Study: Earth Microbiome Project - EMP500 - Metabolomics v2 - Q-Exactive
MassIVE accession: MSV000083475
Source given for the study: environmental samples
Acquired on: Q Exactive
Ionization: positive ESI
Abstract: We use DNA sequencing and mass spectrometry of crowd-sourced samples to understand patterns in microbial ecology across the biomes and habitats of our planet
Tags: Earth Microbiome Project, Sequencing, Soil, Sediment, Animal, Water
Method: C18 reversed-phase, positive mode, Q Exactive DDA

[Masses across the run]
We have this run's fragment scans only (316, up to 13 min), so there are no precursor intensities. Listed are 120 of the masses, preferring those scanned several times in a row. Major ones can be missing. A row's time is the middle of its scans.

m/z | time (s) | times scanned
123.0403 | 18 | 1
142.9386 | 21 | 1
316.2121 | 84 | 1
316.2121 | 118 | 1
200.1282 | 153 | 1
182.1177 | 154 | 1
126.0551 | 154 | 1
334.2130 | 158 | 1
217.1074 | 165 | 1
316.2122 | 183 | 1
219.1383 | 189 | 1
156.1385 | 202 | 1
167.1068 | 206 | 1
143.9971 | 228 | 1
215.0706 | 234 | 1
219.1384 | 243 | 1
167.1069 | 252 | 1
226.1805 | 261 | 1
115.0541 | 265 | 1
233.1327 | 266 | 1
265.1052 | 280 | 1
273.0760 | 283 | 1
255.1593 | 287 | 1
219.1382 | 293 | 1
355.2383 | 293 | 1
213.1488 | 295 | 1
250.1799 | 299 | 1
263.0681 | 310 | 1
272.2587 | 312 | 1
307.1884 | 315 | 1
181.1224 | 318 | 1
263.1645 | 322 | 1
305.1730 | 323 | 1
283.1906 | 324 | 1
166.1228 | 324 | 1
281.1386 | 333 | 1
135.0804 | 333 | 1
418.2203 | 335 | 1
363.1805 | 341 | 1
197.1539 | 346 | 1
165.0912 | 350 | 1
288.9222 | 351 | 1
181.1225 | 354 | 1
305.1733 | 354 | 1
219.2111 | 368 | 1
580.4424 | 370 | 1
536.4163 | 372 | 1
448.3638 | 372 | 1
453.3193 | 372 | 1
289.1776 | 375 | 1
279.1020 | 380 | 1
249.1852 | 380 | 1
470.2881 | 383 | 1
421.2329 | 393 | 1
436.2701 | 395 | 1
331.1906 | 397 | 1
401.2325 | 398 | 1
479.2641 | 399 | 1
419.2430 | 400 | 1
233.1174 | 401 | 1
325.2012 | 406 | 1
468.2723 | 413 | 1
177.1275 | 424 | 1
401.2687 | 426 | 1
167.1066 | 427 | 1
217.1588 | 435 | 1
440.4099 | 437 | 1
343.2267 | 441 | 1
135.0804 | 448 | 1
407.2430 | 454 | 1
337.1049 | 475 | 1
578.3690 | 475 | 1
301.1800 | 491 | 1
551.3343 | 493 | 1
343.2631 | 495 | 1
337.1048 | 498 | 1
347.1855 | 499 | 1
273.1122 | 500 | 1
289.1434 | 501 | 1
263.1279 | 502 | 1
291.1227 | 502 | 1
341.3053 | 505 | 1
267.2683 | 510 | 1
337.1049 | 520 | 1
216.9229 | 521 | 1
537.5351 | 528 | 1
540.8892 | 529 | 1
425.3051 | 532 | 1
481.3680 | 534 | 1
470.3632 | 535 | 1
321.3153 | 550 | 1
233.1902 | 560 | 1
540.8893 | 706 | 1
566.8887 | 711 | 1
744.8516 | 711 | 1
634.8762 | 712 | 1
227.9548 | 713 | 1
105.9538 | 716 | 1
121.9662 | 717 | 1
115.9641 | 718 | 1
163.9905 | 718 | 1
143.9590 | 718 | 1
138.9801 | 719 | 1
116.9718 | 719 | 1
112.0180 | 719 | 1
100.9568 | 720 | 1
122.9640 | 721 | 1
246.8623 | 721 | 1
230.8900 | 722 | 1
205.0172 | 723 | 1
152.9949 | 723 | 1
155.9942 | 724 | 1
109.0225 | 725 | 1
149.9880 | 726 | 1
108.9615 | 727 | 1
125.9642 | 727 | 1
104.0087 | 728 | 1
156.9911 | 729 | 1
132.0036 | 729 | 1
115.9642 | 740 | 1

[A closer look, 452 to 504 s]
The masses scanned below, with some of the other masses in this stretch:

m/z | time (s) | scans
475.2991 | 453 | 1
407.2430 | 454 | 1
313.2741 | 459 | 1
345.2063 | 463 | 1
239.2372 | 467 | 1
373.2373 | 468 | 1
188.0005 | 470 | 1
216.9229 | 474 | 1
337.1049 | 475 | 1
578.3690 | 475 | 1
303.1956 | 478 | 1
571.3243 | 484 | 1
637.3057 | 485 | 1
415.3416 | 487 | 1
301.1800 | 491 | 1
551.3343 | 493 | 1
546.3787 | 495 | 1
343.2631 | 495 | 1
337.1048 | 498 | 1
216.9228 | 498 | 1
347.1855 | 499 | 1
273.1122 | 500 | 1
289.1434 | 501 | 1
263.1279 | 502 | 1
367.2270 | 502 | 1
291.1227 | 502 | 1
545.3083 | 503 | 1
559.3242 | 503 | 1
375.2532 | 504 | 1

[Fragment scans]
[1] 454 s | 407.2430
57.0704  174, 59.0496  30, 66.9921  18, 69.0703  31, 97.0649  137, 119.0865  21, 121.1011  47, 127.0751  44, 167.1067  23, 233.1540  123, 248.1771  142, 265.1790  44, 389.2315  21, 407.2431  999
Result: Composition C23H35O6+; not identified further. Confidence 0.99.
Peak formulas, by exact mass:
407.2431 = C23H35O6+ (precursor)
389.2315 = C23H33O5+
265.1790 = C16H25O3+
248.1771 = C16H24O2+•
233.1540 = C15H21O2+
167.1067 = C10H15O2+
127.0751 = C7H11O2+
121.1011 = C9H13+
97.0649 = C6H9O+
69.0703 = C5H9+
59.0496 = C3H7O+
57.0704 = C4H9+

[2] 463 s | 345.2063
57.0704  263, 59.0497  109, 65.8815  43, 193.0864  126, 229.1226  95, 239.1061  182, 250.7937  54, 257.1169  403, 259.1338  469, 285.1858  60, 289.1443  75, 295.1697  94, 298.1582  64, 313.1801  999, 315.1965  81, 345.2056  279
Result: Composition C21H29O4+; not identified further. Confidence 0.99.
Peak formulas, by exact mass:
345.2056 = C21H29O4+ (precursor)
315.1965 = C20H27O3+
313.1801 = C20H25O3+
295.1697 = C20H23O2+
289.1443 = C17H21O4+
285.1858 = C19H25O2+
259.1338 = C16H19O3+
257.1169 = C16H17O3+
229.1226 = C15H17O2+
193.0864 = C11H13O3+
59.0497 = C3H7O+
57.0704 = C4H9+

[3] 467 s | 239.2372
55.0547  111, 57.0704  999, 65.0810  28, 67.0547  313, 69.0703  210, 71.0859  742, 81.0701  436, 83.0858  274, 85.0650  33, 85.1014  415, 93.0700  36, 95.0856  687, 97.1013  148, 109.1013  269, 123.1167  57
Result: Composition C16H31O+; not identified further. Confidence 1.00.
Peak formulas, by exact mass:
123.1167 = C9H15+
109.1013 = C8H13+
97.1013 = C7H13+
95.0856 = C7H11+
85.1014 = C6H13+
83.0858 = C6H11+
81.0701 = C6H9+
71.0859 = C5H11+
69.0703 = C5H9+
67.0547 = C5H7+
57.0704 = C4H9+
55.0547 = C4H7+

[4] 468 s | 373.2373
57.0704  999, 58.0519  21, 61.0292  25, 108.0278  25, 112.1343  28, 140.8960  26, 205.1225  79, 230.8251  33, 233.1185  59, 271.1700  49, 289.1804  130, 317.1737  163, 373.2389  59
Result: Likely formula C23H32O4 ([M+H]+, ion C23H33O4+). Confidence 0.86.
Peak formulas, by exact mass:
373.2389 = C23H33O4+ (precursor)
317.1737 = C19H25O4+
289.1804 = C18H25O3+
271.1700 = C18H23O2+
205.1225 = C13H17O2+
57.0704 = C4H9+

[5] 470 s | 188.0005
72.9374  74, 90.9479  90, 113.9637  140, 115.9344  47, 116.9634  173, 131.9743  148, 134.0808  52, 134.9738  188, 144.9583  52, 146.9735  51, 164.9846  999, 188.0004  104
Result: Likely inorganic or metal-containing ion. Confidence 0.80.

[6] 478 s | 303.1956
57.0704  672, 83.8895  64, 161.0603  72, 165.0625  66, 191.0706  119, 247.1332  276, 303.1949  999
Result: Likely formula C19H26O3 ([M+H]+, ion C19H27O3+). Confidence 0.83.
Peak formulas, by exact mass:
303.1949 = C19H27O3+ (precursor)
247.1332 = C15H19O3+
191.0706 = C11H11O3+
161.0603 = C10H9O2+
57.0704 = C4H9+

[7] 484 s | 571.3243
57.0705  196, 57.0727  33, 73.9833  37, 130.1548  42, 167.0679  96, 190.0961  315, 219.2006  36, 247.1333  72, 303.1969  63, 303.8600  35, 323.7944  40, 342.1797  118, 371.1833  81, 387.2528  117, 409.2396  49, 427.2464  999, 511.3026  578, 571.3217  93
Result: Likely formula C31H48O8 ([M+Na]+, ion C31H48NaO8+). Confidence 0.97.
Peak formulas, by exact mass:
571.3217 = C31H48NaO8+ (precursor)
511.3026 = C29H44NaO6+
387.2528 = C24H35O4+
371.1833 = C20H28NaO5+
342.1797 = C19H27NaO4+•
247.1333 = C15H19O3+
167.0679 = C7H12NaO3+
57.0705 = C4H9+

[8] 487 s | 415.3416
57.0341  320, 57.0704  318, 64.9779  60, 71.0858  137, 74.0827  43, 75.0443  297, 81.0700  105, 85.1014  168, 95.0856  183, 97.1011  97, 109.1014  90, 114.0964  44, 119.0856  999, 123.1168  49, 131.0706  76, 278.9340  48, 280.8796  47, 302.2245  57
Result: Likely formula C24H46O5 ([M+H]+, ion C24H47O5+). Confidence 0.78.
Peak formulas, by exact mass:
131.0706 = C6H11O3+
123.1168 = C9H15+
119.0856 = C9H11+
109.1014 = C8H13+
97.1011 = C7H13+
95.0856 = C7H11+
85.1014 = C6H13+
81.0700 = C6H9+
75.0443 = C3H7O2+
71.0858 = C5H11+
57.0704 = C4H9+
57.0341 = C3H5O+
Chance of each structure for C24H48O6 [M+H-H2O]+:
3-(2,3-Dihydroxypropoxy)-2-hydroxypropyl stearate, CCCCCCCCCCCCCCCCCC(=O)OCC(O)COCC(O)CO, p=0.11
[2-(2,3-dihydroxypropoxy)-3-hydroxypropyl] octadecanoate, CCCCCCCCCCCCCCCCCC(=O)OCC(CO)OCC(O)CO, p=0.03
other, p=0.86

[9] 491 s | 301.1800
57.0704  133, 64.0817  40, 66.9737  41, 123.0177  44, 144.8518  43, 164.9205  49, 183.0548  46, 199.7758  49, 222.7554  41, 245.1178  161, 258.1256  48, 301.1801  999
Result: Best ion formula, uncertain: C19H25O3+.

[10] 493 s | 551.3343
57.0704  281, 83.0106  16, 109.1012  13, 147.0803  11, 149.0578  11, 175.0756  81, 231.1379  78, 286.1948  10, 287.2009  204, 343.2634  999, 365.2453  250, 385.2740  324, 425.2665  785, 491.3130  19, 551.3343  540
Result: Likely formula C32H48O6 ([M+Na]+, ion C32H48NaO6+). Confidence 0.96.
Peak formulas, by exact mass:
551.3343 = C32H48NaO6+ (precursor)
425.2665 = C25H38NaO4+
385.2740 = C25H37O3+
365.2453 = C23H34NaO2+
343.2634 = C23H35O2+
287.2009 = C19H27O2+
231.1379 = C15H19O2+
175.0756 = C11H11O2+
57.0704 = C4H9+

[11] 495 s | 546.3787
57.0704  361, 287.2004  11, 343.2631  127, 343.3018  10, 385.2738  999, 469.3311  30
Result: Elutes with scan 10, and together they fit one molecule, C32H48O6, as [M+Na]+ there and [M+NH4]+ here. So this ion is probably C32H52NO6+.
Peak formulas, by exact mass:
385.2738 = C25H37O3+
343.2631 = C23H35O2+
57.0704 = C4H9+

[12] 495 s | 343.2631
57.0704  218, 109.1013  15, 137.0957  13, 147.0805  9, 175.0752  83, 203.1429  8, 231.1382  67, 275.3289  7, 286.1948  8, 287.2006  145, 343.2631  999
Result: Composition C23H35O2+; not identified further. Confidence 0.99.
Peak formulas, by exact mass:
343.2631 = C23H35O2+ (precursor)
287.2006 = C19H27O2+
231.1382 = C15H19O2+
175.0752 = C11H11O2+
147.0805 = C10H11O+
137.0957 = C9H13O+
109.1013 = C8H13+
57.0704 = C4H9+

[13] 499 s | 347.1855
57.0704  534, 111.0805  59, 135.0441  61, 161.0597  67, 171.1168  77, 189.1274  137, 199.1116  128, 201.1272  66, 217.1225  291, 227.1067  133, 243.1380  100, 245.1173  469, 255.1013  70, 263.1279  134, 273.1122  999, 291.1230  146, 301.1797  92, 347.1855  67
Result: Composition C20H27O5+; not identified further. Confidence 1.00.
Peak formulas, by exact mass:
347.1855 = C20H27O5+ (precursor)
301.1797 = C19H25O3+
291.1230 = C16H19O5+
273.1122 = C16H17O4+
263.1279 = C15H19O4+
245.1173 = C15H17O3+
243.1380 = C16H19O2+
227.1067 = C15H15O2+
217.1225 = C14H17O2+
201.1272 = C14H17O+
199.1116 = C14H15O+
189.1274 = C13H17O+
171.1168 = C13H15+
161.0597 = C10H9O2+
135.0441 = C8H7O2+
111.0805 = C7H11O+
57.0704 = C4H9+

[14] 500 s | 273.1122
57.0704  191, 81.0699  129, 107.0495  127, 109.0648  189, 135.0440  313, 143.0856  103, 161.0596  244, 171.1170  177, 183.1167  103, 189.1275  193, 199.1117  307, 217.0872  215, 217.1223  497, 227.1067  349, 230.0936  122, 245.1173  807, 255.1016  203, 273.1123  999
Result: Composition C16H17O4+; not identified further. Confidence 1.00.
Peak formulas, by exact mass:
273.1123 = C16H17O4+ (precursor)
255.1016 = C16H15O3+
245.1173 = C15H17O3+
230.0936 = C14H14O3+•
227.1067 = C15H15O2+
217.1223 = C14H17O2+
199.1117 = C14H15O+
189.1275 = C13H17O+
183.1167 = C14H15+
171.1170 = C13H15+
161.0596 = C10H9O2+
143.0856 = C11H11+
135.0440 = C8H7O2+
109.0648 = C7H9O+
107.0495 = C7H7O+
81.0699 = C6H9+
57.0704 = C4H9+

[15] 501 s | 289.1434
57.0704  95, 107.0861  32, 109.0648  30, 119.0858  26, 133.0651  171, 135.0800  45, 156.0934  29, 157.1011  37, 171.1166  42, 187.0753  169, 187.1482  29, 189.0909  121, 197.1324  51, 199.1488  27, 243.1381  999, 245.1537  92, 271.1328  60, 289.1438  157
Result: Composition C17H21O4+; not identified further. Confidence 1.00.
Peak formulas, by exact mass:
289.1438 = C17H21O4+ (precursor)
271.1328 = C17H19O3+
245.1537 = C16H21O2+
243.1381 = C16H19O2+
197.1324 = C15H17+
189.0909 = C12H13O2+
187.0753 = C12H11O2+
171.1166 = C13H15+
135.0800 = C9H11O+
133.0651 = C9H9O+
57.0704 = C4H9+

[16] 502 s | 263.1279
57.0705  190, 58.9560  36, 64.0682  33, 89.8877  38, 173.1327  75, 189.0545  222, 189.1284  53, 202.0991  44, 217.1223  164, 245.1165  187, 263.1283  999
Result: Composition C15H19O4+; not identified further. Confidence 1.00.
Peak formulas, by exact mass:
263.1283 = C15H19O4+ (precursor)
245.1165 = C15H17O3+
217.1223 = C14H17O2+
202.0991 = C13H14O2+•
189.0545 = C11H9O3+
173.1327 = C13H17+
57.0705 = C4H9+

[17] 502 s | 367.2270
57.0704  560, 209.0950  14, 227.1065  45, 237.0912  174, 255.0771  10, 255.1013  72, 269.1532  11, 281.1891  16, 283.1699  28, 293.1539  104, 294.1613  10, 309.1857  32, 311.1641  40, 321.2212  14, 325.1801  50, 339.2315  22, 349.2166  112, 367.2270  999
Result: Composition C24H31O3+; not identified further. Confidence 0.99.
Peak formulas, by exact mass:
367.2270 = C24H31O3+ (precursor)
349.2166 = C24H29O2+
325.1801 = C21H25O3+
311.1641 = C20H23O3+
309.1857 = C21H25O2+
293.1539 = C20H21O2+
283.1699 = C19H23O2+
255.1013 = C16H15O3+
237.0912 = C16H13O2+
227.1065 = C15H15O2+
57.0704 = C4H9+

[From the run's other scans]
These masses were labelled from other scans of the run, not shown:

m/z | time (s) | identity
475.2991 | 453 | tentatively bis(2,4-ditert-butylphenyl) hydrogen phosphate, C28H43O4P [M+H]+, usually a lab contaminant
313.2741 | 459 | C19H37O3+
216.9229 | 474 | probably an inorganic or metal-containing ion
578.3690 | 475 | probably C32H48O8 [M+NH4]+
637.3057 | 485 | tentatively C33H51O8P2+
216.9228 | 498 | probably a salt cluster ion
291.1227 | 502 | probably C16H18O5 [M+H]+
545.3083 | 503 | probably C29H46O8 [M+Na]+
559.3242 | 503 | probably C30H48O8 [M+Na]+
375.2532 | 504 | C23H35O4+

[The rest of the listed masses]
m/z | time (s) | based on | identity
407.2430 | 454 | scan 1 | C23H35O6+
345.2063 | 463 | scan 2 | C21H29O4+
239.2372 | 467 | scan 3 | C16H31O+
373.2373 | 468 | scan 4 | probably C23H32O4 [M+H]+
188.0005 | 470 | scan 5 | probably an inorganic or metal-containing ion
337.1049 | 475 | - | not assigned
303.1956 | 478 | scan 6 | probably C19H26O3 [M+H]+
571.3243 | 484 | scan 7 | probably C31H48O8 [M+Na]+
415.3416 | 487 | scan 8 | probably C24H46O5 [M+H]+
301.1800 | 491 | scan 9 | tentatively C19H25O3+
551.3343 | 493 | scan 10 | probably C32H48O6 [M+Na]+
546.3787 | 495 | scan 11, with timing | probably [M+NH4]+ of the molecule that gives 551.3343 (C32H48O6)
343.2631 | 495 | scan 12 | C23H35O2+
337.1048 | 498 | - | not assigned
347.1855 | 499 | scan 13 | C20H27O5+
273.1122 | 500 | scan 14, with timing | probably [M+H-H2O]+ of the molecule that gives 291.1227 (C16H18O5)
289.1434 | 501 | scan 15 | C17H21O4+
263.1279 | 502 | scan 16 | C15H19O4+
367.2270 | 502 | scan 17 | C24H31O3+

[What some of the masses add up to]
- At 493 s, 2 masses probably come from one molecule, C32H48O6: 551.3343 [M+Na]+ and 546.3787 [M+NH4]+.
- At 502 s, 2 masses probably come from one molecule, C16H18O5: 291.1227 [M+H]+ and 273.1122 [M+H-H2O]+.